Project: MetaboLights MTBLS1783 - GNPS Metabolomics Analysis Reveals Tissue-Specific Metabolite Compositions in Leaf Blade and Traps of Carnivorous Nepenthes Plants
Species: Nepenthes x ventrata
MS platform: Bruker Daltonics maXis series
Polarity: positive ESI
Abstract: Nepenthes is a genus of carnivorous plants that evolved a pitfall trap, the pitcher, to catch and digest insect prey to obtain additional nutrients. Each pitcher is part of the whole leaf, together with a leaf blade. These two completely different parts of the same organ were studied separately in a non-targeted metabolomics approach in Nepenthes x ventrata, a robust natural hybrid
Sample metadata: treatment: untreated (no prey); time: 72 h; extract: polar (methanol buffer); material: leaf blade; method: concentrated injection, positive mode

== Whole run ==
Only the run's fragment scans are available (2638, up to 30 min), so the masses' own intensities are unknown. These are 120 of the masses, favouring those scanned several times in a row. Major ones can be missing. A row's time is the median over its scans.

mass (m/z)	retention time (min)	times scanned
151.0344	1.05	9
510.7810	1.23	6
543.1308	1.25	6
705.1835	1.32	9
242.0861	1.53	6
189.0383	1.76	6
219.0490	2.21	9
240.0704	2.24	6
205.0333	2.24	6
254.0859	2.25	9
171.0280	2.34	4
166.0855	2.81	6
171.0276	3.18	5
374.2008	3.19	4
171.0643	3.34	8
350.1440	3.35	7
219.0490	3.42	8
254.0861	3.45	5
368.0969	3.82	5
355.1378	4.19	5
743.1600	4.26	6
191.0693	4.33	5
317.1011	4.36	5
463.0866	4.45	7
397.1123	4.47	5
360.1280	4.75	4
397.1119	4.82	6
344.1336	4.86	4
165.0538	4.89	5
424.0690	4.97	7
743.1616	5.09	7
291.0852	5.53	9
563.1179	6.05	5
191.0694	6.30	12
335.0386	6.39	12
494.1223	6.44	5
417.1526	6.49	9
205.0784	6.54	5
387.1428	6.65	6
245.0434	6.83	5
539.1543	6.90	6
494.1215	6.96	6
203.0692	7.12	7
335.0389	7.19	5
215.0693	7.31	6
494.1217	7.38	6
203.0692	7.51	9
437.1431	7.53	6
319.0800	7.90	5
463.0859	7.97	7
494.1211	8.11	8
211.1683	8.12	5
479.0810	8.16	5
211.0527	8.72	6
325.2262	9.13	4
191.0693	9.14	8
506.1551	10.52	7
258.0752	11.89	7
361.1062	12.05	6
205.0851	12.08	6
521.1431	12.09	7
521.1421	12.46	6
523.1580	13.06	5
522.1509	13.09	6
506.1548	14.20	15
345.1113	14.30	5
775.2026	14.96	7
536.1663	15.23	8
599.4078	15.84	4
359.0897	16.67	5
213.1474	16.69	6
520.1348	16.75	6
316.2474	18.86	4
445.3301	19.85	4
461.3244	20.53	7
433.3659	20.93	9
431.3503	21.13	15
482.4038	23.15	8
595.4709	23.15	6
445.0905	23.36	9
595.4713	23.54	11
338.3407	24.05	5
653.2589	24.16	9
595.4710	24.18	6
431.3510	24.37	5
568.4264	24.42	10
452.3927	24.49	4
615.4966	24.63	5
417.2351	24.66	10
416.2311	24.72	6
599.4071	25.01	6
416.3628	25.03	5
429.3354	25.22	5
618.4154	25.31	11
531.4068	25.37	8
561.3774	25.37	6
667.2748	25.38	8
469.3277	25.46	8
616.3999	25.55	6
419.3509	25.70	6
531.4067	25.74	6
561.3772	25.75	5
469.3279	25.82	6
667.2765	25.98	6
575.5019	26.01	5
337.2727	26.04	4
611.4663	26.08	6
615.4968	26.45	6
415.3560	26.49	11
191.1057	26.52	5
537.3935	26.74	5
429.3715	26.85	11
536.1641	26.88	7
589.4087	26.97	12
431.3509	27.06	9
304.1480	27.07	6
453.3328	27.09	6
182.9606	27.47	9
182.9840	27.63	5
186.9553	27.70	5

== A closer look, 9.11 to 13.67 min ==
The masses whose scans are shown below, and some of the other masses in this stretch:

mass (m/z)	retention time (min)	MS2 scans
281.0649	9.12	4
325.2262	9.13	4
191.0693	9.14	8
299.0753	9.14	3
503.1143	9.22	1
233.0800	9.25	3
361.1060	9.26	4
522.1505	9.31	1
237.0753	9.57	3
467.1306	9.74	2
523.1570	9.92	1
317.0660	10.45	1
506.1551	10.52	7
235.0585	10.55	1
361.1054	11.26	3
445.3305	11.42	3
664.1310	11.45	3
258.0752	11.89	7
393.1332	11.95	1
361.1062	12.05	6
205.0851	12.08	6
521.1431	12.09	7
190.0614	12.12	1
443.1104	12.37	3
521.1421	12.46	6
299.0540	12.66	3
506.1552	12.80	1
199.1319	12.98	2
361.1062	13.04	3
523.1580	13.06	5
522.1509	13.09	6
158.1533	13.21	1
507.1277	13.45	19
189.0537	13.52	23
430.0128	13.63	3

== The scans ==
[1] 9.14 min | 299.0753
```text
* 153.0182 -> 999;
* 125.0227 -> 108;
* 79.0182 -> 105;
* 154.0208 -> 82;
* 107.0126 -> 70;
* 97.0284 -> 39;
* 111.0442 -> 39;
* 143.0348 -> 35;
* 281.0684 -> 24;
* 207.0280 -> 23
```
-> Composition C13H15O8+; not identified further. Class: Benzene and substituted derivatives.
Structure candidates, most likely first:
O=C(OC1COC2C(O)COC12)c1cc(O)c(O)c(O)c1 as [M+H]+: 0.08
CC1OC(O)C(OC(=O)c2cc(O)c(O)c(O)c2)C(O)C1O as [M+H-H2O]+ (in silico): 0.06
CC(O)C(O)C(O)C(C=O)OC(=O)c1cc(O)c(O)c(O)c1 as [M+H-H2O]+ (in silico): 0.06
CC1OC(O)C(O)C(OC(=O)c2cc(O)c(O)c(O)c2)C1O as [M+H-H2O]+: 0.05
none of these: 0.75
Peaks:
153.0182: C7H5O4+
125.0227: C6H5O3+
79.0182: C5H3O+

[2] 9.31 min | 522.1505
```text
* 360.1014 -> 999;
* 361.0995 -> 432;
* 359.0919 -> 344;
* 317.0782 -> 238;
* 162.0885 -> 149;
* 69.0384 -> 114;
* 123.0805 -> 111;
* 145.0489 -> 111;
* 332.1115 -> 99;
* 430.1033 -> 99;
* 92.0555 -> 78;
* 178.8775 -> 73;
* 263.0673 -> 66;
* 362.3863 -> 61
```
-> By mass alone: 145.0489 C6H9O4+, 123.0805 C8H11O+. No confident formula. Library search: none.

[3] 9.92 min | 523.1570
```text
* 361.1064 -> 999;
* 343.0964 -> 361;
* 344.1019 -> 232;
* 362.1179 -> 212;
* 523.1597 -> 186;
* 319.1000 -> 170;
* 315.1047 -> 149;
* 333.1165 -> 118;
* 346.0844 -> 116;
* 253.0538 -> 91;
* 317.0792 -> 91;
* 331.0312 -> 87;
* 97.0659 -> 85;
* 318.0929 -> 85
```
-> Best ion formula, uncertain: C28H27O10+. A better scan would help confirm this.
Peaks:
523.1597: C28H27O10+ (precursor)
361.1064: C22H17O5+
343.0964: C22H15O4+
317.0792: C20H13O4+
253.0538: C8H13O9+

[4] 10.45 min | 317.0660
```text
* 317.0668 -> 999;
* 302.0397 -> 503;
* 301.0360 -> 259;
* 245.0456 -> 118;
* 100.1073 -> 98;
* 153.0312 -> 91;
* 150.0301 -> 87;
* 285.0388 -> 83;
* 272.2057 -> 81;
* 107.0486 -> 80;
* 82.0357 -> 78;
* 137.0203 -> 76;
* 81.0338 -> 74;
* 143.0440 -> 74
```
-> By mass alone: 107.0486 C7H7O+, 81.0338 C5H5O+. No confident formula. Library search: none.

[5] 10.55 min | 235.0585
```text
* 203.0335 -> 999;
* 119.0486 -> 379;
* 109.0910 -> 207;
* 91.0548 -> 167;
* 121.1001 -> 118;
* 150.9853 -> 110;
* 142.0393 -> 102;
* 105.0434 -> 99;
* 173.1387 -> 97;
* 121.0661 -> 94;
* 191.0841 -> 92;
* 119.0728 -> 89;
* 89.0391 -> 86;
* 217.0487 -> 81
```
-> Mass differences fit CH4O to 203.0335. Ranked ion formulas (unconfirmed): C12H11O5+ 0.48. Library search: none.

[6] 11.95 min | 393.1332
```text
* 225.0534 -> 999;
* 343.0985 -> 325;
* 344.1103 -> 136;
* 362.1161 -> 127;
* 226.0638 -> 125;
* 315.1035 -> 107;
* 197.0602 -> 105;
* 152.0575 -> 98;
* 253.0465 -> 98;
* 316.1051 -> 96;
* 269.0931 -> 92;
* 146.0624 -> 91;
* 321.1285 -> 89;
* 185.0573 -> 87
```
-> Best ion formula, uncertain: C23H21O6+. A better scan would help confirm this.
Peaks:
225.0534: C14H9O3+

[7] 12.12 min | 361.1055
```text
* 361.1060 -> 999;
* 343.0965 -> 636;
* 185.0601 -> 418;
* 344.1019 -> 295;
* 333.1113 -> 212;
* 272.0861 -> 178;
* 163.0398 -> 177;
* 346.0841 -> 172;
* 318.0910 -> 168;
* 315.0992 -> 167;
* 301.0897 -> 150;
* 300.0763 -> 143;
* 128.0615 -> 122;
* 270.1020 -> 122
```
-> C22H17O5+; most likely C22H16O5 as [M+H]+. No structure assigned.
Peaks:
361.1060: C22H17O5+ (precursor)
343.0965: C22H15O4+ loss of H2O
333.1113: C21H17O4+ loss of CO
300.0763: C20H12O3+•
185.0601: C12H9O2+
128.0615: C10H8+•

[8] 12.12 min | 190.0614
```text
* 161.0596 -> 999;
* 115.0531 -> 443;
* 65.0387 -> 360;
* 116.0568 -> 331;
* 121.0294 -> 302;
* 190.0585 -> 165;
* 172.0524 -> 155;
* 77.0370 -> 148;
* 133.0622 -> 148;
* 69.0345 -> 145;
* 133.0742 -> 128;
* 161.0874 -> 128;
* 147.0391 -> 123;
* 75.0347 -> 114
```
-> By mass alone: 65.0387 C5H5+. No confident formula. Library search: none.

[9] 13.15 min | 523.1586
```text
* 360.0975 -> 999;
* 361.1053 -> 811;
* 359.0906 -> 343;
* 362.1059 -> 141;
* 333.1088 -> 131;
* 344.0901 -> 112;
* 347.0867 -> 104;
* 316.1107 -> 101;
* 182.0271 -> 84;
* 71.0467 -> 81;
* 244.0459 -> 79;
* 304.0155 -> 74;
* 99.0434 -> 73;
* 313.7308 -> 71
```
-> Mass differences fit C6H10O5 to 361.1053. By mass alone: 99.0434 C5H7O2+. No confident formula. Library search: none.

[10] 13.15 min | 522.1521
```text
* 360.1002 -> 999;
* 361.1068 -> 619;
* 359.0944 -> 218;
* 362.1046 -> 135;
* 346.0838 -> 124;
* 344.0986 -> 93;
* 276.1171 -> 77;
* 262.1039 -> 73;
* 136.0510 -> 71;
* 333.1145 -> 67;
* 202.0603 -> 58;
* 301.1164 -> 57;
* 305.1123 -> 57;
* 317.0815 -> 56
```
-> Mass differences fit C6H10O5 to 360.1002. Ranked ion formulas (unconfirmed): C23H28N3O9S+ 0.30. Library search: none.

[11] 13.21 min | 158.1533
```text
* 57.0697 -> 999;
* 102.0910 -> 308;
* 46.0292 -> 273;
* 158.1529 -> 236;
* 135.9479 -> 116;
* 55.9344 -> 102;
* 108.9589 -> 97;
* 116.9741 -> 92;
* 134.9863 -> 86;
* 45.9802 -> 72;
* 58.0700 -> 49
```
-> C9H20NO+; most likely C9H19NO as [M+H]+. No structure assigned.
Peaks:
158.1529: C9H20NO+ (precursor)
102.0910: C5H12NO+ loss of C4H8
57.0697: C4H9+
46.0292: CH4NO+

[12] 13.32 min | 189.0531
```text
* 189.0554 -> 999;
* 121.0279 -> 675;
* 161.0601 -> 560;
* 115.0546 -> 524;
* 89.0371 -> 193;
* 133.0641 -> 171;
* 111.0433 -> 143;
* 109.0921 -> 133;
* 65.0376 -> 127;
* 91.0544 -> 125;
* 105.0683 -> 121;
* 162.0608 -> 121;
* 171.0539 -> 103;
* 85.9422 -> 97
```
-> Best ion formula, uncertain: C11H9O3+. The call may need more than this one scan.
Structure candidates for C11H8O3 [M+H]+, most likely first:
Plumbagin, CC1=CC(=O)c2c(O)cccc2C1=O: 0.32
Isoplumbagin, CC1=CC(=O)c2cccc(O)c2C1=O: 0.04
none of these: 0.64
Peaks:
189.0554: C11H9O3+ (precursor)
161.0601: C10H9O2+ loss of CO
133.0641: C9H9O+ loss of C2O2
121.0279: C7H5O2+ loss of C4H4O
115.0546: C9H7+ loss of C2H2O3
91.0544: C7H7+ loss of C4H2O3
65.0376: C5H5+

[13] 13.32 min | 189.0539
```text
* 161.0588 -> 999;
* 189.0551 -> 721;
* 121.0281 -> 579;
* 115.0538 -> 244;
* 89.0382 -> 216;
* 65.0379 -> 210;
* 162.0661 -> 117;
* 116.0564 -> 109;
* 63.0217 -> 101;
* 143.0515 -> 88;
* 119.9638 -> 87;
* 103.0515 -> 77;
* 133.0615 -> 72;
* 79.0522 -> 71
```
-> Likely Plumbagin, CC1=CC(=O)c2c(O)cccc2C1=O or a close isomer (C11H8O3, [M+H]+).
Structure candidates for C11H8O3 [M+H]+, most likely first:
Plumbagin, CC1=CC(=O)c2c(O)cccc2C1=O: 0.39
Isoplumbagin, CC1=CC(=O)c2cccc(O)c2C1=O: 0.07
none of these: 0.54
Peaks:
189.0551: C11H9O3+ (precursor)
161.0588: C10H9O2+ loss of CO
121.0281: C7H5O2+ loss of C4H4O
115.0538: C9H7+ loss of C2H2O3
89.0382: C7H5+
65.0379: C5H5+

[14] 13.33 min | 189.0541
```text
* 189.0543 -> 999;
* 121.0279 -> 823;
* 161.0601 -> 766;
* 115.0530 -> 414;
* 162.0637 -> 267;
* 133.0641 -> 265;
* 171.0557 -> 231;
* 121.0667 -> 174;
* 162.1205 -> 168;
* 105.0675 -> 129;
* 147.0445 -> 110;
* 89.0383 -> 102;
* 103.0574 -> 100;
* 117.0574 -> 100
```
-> Tentatively Plumbagin, CC1=CC(=O)c2c(O)cccc2C1=O or a related isomer (C11H8O3, [M+H]+). A better scan would help confirm this.
Structure candidates for C11H8O3 [M+H]+, most likely first:
Plumbagin, CC1=CC(=O)c2c(O)cccc2C1=O: 0.30
Isoplumbagin, CC1=CC(=O)c2cccc(O)c2C1=O: 0.06
none of these: 0.64
Peaks:
189.0543: C11H9O3+ (precursor)
161.0601: C10H9O2+ loss of CO
147.0445: C9H7O2+ loss of C2H2O
133.0641: C9H9O+ loss of C2O2
121.0279: C7H5O2+ loss of C4H4O
115.0530: C9H7+ loss of C2H2O3
89.0383: C7H5+

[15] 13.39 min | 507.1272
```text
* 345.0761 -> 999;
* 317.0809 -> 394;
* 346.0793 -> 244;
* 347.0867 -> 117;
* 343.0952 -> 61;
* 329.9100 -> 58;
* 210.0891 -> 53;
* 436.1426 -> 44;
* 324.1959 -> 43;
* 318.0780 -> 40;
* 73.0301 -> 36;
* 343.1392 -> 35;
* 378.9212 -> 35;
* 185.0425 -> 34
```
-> Mass differences fit C6H10O5 to 345.0761. No confident formula. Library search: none.

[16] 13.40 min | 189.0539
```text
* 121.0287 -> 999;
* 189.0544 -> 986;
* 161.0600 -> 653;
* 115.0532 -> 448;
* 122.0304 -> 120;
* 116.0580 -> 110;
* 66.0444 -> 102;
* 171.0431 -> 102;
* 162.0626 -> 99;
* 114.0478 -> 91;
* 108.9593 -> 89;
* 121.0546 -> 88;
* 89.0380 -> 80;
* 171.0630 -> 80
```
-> Tentatively Plumbagin, CC1=CC(=O)c2c(O)cccc2C1=O or a related isomer (C11H8O3, [M+H]+). A better scan would help confirm this.
Structure candidates for C11H8O3 [M+H]+, most likely first:
Plumbagin, CC1=CC(=O)c2c(O)cccc2C1=O: 0.30
Isoplumbagin, CC1=CC(=O)c2cccc(O)c2C1=O: 0.06
none of these: 0.64
Peaks:
189.0544: C11H9O3+ (precursor)
171.0431: C11H7O2+ loss of H2O
161.0600: C10H9O2+ loss of CO
121.0287: C7H5O2+ loss of C4H4O
115.0532: C9H7+ loss of C2H2O3
89.0380: C7H5+

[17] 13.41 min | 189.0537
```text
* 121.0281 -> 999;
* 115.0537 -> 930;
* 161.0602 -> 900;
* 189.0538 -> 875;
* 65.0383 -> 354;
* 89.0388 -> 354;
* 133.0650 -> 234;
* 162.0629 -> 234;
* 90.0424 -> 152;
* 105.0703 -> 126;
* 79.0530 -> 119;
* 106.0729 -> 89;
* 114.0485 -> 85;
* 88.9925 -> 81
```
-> Tentatively Plumbagin, CC1=CC(=O)c2c(O)cccc2C1=O or a related isomer (C11H8O3, [M+H]+). A better scan would help confirm this.
Structure candidates for C11H8O3 [M+H]+, most likely first:
Plumbagin, CC1=CC(=O)c2c(O)cccc2C1=O: 0.30
Isoplumbagin, CC1=CC(=O)c2cccc(O)c2C1=O: 0.06
none of these: 0.64
Peaks:
189.0538: C11H9O3+ (precursor)
133.0650: C9H9O+ loss of C2O2
121.0281: C7H5O2+ loss of C4H4O
115.0537: C9H7+ loss of C2H2O3
105.0703: C8H9+ loss of C3O3
89.0388: C7H5+
65.0383: C5H5+

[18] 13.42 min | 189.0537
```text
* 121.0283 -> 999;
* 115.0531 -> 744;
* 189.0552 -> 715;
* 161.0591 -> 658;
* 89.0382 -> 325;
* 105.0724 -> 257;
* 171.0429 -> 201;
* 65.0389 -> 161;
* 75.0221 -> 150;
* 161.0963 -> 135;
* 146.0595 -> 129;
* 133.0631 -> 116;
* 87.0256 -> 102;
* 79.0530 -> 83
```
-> Likely Plumbagin, CC1=CC(=O)c2c(O)cccc2C1=O or a close isomer (C11H8O3, [M+H]+). Class: Naphthalenes.
Structure candidates for C11H8O3 [M+H]+, most likely first:
Plumbagin, CC1=CC(=O)c2c(O)cccc2C1=O: 0.38
Isoplumbagin, CC1=CC(=O)c2cccc(O)c2C1=O: 0.07
none of these: 0.55
Peaks:
189.0552: C11H9O3+ (precursor)
171.0429: C11H7O2+ loss of H2O
161.0591: C10H9O2+ loss of CO
121.0283: C7H5O2+ loss of C4H4O
115.0531: C9H7+ loss of C2H2O3
89.0382: C7H5+
65.0389: C5H5+

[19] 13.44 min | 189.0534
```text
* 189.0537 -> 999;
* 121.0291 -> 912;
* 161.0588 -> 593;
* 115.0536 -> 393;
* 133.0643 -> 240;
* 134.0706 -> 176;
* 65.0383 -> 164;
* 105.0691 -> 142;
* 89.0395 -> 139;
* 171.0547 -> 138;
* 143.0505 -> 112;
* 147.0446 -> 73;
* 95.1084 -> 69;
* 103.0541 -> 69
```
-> C11H9O3+; most likely C11H8O3 as [M+H]+. No structure assigned. A better scan would help confirm this.
Structure candidates for C11H8O3 [M+H]+, most likely first:
Plumbagin, CC1=CC(=O)c2c(O)cccc2C1=O: 0.30
Isoplumbagin, CC1=CC(=O)c2cccc(O)c2C1=O: 0.06
none of these: 0.64
Peaks:
189.0537: C11H9O3+ (precursor)
161.0588: C10H9O2+ loss of CO
133.0643: C9H9O+ loss of C2O2
115.0536: C9H7+ loss of C2H2O3
105.0691: C8H9+ loss of C3O3
103.0541: C8H7+ loss of C3H2O3
65.0383: C5H5+

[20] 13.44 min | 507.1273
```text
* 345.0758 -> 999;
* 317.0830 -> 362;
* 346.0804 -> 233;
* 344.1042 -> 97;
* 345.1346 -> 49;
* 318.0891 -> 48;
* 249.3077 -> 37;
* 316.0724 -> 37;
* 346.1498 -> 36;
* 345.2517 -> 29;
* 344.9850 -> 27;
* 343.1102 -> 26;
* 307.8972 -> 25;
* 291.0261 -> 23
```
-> Mass differences fit C6H10O5 to 345.0758. No confident formula. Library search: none.

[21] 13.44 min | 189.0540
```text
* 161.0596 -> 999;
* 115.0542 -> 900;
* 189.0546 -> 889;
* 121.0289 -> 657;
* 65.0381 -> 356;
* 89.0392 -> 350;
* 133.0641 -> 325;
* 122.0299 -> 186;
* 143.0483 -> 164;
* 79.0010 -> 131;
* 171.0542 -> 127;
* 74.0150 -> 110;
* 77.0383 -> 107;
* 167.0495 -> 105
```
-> Tentatively Plumbagin, CC1=CC(=O)c2c(O)cccc2C1=O or a related isomer (C11H8O3, [M+H]+). A better scan would help confirm this.
Structure candidates for C11H8O3 [M+H]+, most likely first:
Plumbagin, CC1=CC(=O)c2c(O)cccc2C1=O: 0.30
Isoplumbagin, CC1=CC(=O)c2cccc(O)c2C1=O: 0.06
none of these: 0.64
Peaks:
189.0546: C11H9O3+ (precursor)
161.0596: C10H9O2+ loss of CO
143.0483: C10H7O+ loss of CH2O2
133.0641: C9H9O+ loss of C2O2
121.0289: C7H5O2+ loss of C4H4O
115.0542: C9H7+ loss of C2H2O3
89.0392: C7H5+
77.0383: C6H5+
65.0381: C5H5+

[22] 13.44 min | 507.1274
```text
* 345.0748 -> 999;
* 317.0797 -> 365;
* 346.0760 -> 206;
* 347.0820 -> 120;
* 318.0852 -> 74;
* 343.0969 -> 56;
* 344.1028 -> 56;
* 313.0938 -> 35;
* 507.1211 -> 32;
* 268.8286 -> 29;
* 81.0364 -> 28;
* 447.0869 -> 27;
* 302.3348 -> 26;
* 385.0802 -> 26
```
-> Mass differences fit C6H10O5 to 345.0748. No confident formula. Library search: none.

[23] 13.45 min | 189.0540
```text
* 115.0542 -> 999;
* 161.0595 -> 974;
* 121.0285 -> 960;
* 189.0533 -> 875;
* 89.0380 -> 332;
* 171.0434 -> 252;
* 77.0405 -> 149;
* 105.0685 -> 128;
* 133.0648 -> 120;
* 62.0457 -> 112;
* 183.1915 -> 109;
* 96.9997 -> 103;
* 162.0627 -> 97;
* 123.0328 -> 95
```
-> Likely Plumbagin, CC1=CC(=O)c2c(O)cccc2C1=O or a close isomer (C11H8O3, [M+H]+). Class: Naphthalenes.
Structure candidates for C11H8O3 [M+H]+, most likely first:
Plumbagin, CC1=CC(=O)c2c(O)cccc2C1=O: 0.38
Isoplumbagin, CC1=CC(=O)c2cccc(O)c2C1=O: 0.07
none of these: 0.55
Peaks:
189.0533: C11H9O3+ (precursor)
171.0434: C11H7O2+ loss of H2O
161.0595: C10H9O2+ loss of CO
133.0648: C9H9O+ loss of C2O2
121.0285: C7H5O2+ loss of C4H4O
115.0542: C9H7+ loss of C2H2O3
89.0380: C7H5+

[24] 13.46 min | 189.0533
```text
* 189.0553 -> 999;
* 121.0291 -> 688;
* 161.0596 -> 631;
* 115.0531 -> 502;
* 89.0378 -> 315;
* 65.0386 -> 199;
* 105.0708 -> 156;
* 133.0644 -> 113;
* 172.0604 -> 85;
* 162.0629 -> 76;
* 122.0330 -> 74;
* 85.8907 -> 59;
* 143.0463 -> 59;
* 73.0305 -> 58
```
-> C11H9O3+; most likely C11H8O3 as [M+H]+. No structure assigned. A better scan would help confirm this.
Structure candidates for C11H8O3 [M+H]+, most likely first:
Plumbagin, CC1=CC(=O)c2c(O)cccc2C1=O: 0.27
Isoplumbagin, CC1=CC(=O)c2cccc(O)c2C1=O: 0.06
none of these: 0.67
Peaks:
189.0553: C11H9O3+ (precursor)
161.0596: C10H9O2+ loss of CO
133.0644: C9H9O+ loss of C2O2
115.0531: C9H7+ loss of C2H2O3
89.0378: C7H5+
65.0386: C5H5+

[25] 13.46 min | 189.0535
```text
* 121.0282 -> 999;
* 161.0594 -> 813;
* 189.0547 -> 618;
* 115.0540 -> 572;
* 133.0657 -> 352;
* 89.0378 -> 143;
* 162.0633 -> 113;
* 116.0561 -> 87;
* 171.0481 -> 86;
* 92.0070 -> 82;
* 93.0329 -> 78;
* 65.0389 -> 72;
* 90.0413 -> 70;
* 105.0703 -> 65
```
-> Likely Plumbagin, CC1=CC(=O)c2c(O)cccc2C1=O or a close isomer (C11H8O3, [M+H]+). Class: Naphthalenes.
Structure candidates for C11H8O3 [M+H]+, most likely first:
Plumbagin, CC1=CC(=O)c2c(O)cccc2C1=O: 0.39
Isoplumbagin, CC1=CC(=O)c2cccc(O)c2C1=O: 0.07
none of these: 0.54
Peaks:
189.0547: C11H9O3+ (precursor)
161.0594: C10H9O2+ loss of CO
121.0282: C7H5O2+ loss of C4H4O
115.0540: C9H7+ loss of C2H2O3
105.0703: C8H9+ loss of C3O3
93.0329: C6H5O+ loss of C5H4O2
89.0378: C7H5+
65.0389: C5H5+

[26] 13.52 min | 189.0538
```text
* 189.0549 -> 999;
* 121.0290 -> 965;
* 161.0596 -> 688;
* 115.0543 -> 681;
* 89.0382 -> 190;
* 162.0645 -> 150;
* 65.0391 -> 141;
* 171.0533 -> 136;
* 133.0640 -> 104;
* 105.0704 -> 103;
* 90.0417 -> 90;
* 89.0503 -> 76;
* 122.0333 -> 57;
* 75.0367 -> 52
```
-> Composition C11H9O3+; not identified further. A better scan would help confirm this.
Peaks:
189.0549: C11H9O3+ (precursor)
161.0596: C10H9O2+ loss of CO
133.0640: C9H9O+ loss of C2O2
115.0543: C9H7+ loss of C2H2O3
105.0704: C8H9+ loss of C3O3
89.0382: C7H5+
65.0391: C5H5+

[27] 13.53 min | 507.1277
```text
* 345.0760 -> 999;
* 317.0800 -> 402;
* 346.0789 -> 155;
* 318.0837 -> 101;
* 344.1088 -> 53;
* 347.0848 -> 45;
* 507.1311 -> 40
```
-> Mass differences fit C6H10O5 to 345.0760. No confident formula. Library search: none.

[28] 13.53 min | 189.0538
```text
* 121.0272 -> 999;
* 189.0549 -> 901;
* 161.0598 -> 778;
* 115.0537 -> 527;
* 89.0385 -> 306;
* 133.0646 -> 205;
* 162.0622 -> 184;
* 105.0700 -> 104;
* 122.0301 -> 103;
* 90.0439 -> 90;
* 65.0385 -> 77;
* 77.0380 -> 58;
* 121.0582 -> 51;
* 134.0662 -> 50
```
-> Tentatively Plumbagin, CC1=CC(=O)c2c(O)cccc2C1=O or a related isomer (C11H8O3, [M+H]+). A better scan would help confirm this.
Structure candidates for C11H8O3 [M+H]+, most likely first:
Plumbagin, CC1=CC(=O)c2c(O)cccc2C1=O: 0.30
Isoplumbagin, CC1=CC(=O)c2cccc(O)c2C1=O: 0.06
none of these: 0.64
Peaks:
189.0549: C11H9O3+ (precursor)
161.0598: C10H9O2+ loss of CO
133.0646: C9H9O+ loss of C2O2
121.0272: C7H5O2+ loss of C4H4O
115.0537: C9H7+ loss of C2H2O3
105.0700: C8H9+ loss of C3O3
89.0385: C7H5+
77.0380: C6H5+
65.0385: C5H5+

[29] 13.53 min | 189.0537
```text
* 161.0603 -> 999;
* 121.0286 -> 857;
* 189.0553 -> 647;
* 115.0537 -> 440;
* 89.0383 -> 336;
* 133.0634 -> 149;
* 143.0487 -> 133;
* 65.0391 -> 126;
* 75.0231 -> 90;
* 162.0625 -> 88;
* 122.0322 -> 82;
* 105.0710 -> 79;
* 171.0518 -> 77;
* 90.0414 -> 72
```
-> Composition C11H9O3+; not identified further.
Peaks:
189.0553: C11H9O3+ (precursor)
143.0487: C10H7O+ loss of CH2O2
133.0634: C9H9O+ loss of C2O2
121.0286: C7H5O2+ loss of C4H4O
115.0537: C9H7+ loss of C2H2O3
89.0383: C7H5+
65.0391: C5H5+

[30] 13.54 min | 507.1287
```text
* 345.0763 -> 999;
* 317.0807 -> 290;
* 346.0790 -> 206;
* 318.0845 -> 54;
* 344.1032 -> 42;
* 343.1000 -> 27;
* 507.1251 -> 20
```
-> Mass differences fit C6H10O5 to 345.0763. Ranked ion formulas (unconfirmed): C23H24N4NaO6S+ 0.15. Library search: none.

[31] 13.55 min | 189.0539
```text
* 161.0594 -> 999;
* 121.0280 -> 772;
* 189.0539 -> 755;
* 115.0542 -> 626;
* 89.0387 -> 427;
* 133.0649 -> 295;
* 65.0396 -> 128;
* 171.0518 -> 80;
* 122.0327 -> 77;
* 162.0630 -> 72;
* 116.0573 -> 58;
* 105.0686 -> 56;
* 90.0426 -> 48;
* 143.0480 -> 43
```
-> Likely Plumbagin, CC1=CC(=O)c2c(O)cccc2C1=O or a close isomer (C11H8O3, [M+H]+).
Structure candidates for C11H8O3 [M+H]+, most likely first:
Plumbagin, CC1=CC(=O)c2c(O)cccc2C1=O: 0.40
Isoplumbagin, CC1=CC(=O)c2cccc(O)c2C1=O: 0.07
none of these: 0.53
Peaks:
189.0539: C11H9O3+ (precursor)
161.0594: C10H9O2+ loss of CO
143.0480: C10H7O+ loss of CH2O2
133.0649: C9H9O+ loss of C2O2
121.0280: C7H5O2+ loss of C4H4O
115.0542: C9H7+ loss of C2H2O3
105.0686: C8H9+ loss of C3O3
89.0387: C7H5+

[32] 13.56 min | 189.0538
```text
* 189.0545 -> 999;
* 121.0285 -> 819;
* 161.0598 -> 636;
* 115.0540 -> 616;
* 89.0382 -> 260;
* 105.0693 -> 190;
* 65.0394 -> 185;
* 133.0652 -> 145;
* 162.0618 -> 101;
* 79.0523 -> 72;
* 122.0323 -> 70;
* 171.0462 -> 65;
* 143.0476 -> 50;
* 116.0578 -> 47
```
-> Likely Plumbagin, CC1=CC(=O)c2c(O)cccc2C1=O or a close isomer (C11H8O3, [M+H]+). Class: Naphthalenes.
Structure candidates for C11H8O3 [M+H]+, most likely first:
Plumbagin, CC1=CC(=O)c2c(O)cccc2C1=O: 0.40
Isoplumbagin, CC1=CC(=O)c2cccc(O)c2C1=O: 0.07
none of these: 0.53
Peaks:
189.0545: C11H9O3+ (precursor)
161.0598: C10H9O2+ loss of CO
133.0652: C9H9O+ loss of C2O2
121.0285: C7H5O2+ loss of C4H4O
115.0540: C9H7+ loss of C2H2O3
105.0693: C8H9+ loss of C3O3
89.0382: C7H5+

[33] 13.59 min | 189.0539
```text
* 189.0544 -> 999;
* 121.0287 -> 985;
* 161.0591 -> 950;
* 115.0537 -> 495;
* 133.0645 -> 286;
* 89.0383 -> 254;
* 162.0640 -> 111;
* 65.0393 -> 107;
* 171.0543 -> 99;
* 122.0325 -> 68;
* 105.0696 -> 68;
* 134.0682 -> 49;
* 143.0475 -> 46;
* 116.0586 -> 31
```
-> Likely Plumbagin, CC1=CC(=O)c2c(O)cccc2C1=O or a close isomer (C11H8O3, [M+H]+). Class: Naphthalenes.
Structure candidates for C11H8O3 [M+H]+, most likely first:
Plumbagin, CC1=CC(=O)c2c(O)cccc2C1=O: 0.40
Isoplumbagin, CC1=CC(=O)c2cccc(O)c2C1=O: 0.07
none of these: 0.53
Peaks:
189.0544: C11H9O3+ (precursor)
161.0591: C10H9O2+ loss of CO
133.0645: C9H9O+ loss of C2O2
121.0287: C7H5O2+ loss of C4H4O
115.0537: C9H7+ loss of C2H2O3
105.0696: C8H9+ loss of C3O3
89.0383: C7H5+
65.0393: C5H5+

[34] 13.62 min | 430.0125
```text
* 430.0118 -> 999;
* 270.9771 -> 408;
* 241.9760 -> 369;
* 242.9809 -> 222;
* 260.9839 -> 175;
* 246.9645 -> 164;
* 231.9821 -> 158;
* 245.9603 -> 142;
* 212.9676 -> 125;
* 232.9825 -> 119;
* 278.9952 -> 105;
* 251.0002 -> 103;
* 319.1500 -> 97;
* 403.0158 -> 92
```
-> Likely inorganic or metal-containing ion.

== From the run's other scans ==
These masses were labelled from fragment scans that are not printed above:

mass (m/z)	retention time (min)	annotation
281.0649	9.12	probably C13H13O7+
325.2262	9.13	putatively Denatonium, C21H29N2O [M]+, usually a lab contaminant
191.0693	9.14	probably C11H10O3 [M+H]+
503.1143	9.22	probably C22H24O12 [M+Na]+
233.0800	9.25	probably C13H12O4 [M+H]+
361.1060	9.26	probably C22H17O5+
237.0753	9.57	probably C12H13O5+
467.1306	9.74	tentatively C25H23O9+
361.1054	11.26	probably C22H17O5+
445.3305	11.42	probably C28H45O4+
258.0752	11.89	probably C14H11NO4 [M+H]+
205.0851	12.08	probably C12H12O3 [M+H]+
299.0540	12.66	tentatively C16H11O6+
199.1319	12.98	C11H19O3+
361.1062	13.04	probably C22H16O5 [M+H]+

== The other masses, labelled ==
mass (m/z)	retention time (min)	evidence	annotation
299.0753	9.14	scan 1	C13H15O8+
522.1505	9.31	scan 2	unassigned
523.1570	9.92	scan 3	tentatively C28H27O10+
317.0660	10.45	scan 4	unassigned
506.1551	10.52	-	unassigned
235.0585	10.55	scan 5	unassigned
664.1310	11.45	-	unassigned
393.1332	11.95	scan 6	tentatively C23H21O6+
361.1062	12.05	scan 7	probably C22H16O5 [M+H]+
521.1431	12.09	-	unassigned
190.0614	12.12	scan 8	unassigned
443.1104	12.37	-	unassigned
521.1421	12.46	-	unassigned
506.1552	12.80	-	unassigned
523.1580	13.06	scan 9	unassigned
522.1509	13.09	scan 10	unassigned
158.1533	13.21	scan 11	probably C9H19NO [M+H]+
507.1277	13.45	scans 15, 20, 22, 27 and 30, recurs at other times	unassigned (perhaps background, or a peak's tail)
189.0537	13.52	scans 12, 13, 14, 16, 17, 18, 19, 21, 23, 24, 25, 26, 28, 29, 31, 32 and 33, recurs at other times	likely Plumbagin or an isomer, C11H8O3 [M+H]+ (perhaps background, or a peak's tail)
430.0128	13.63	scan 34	probably an inorganic or metal-containing ion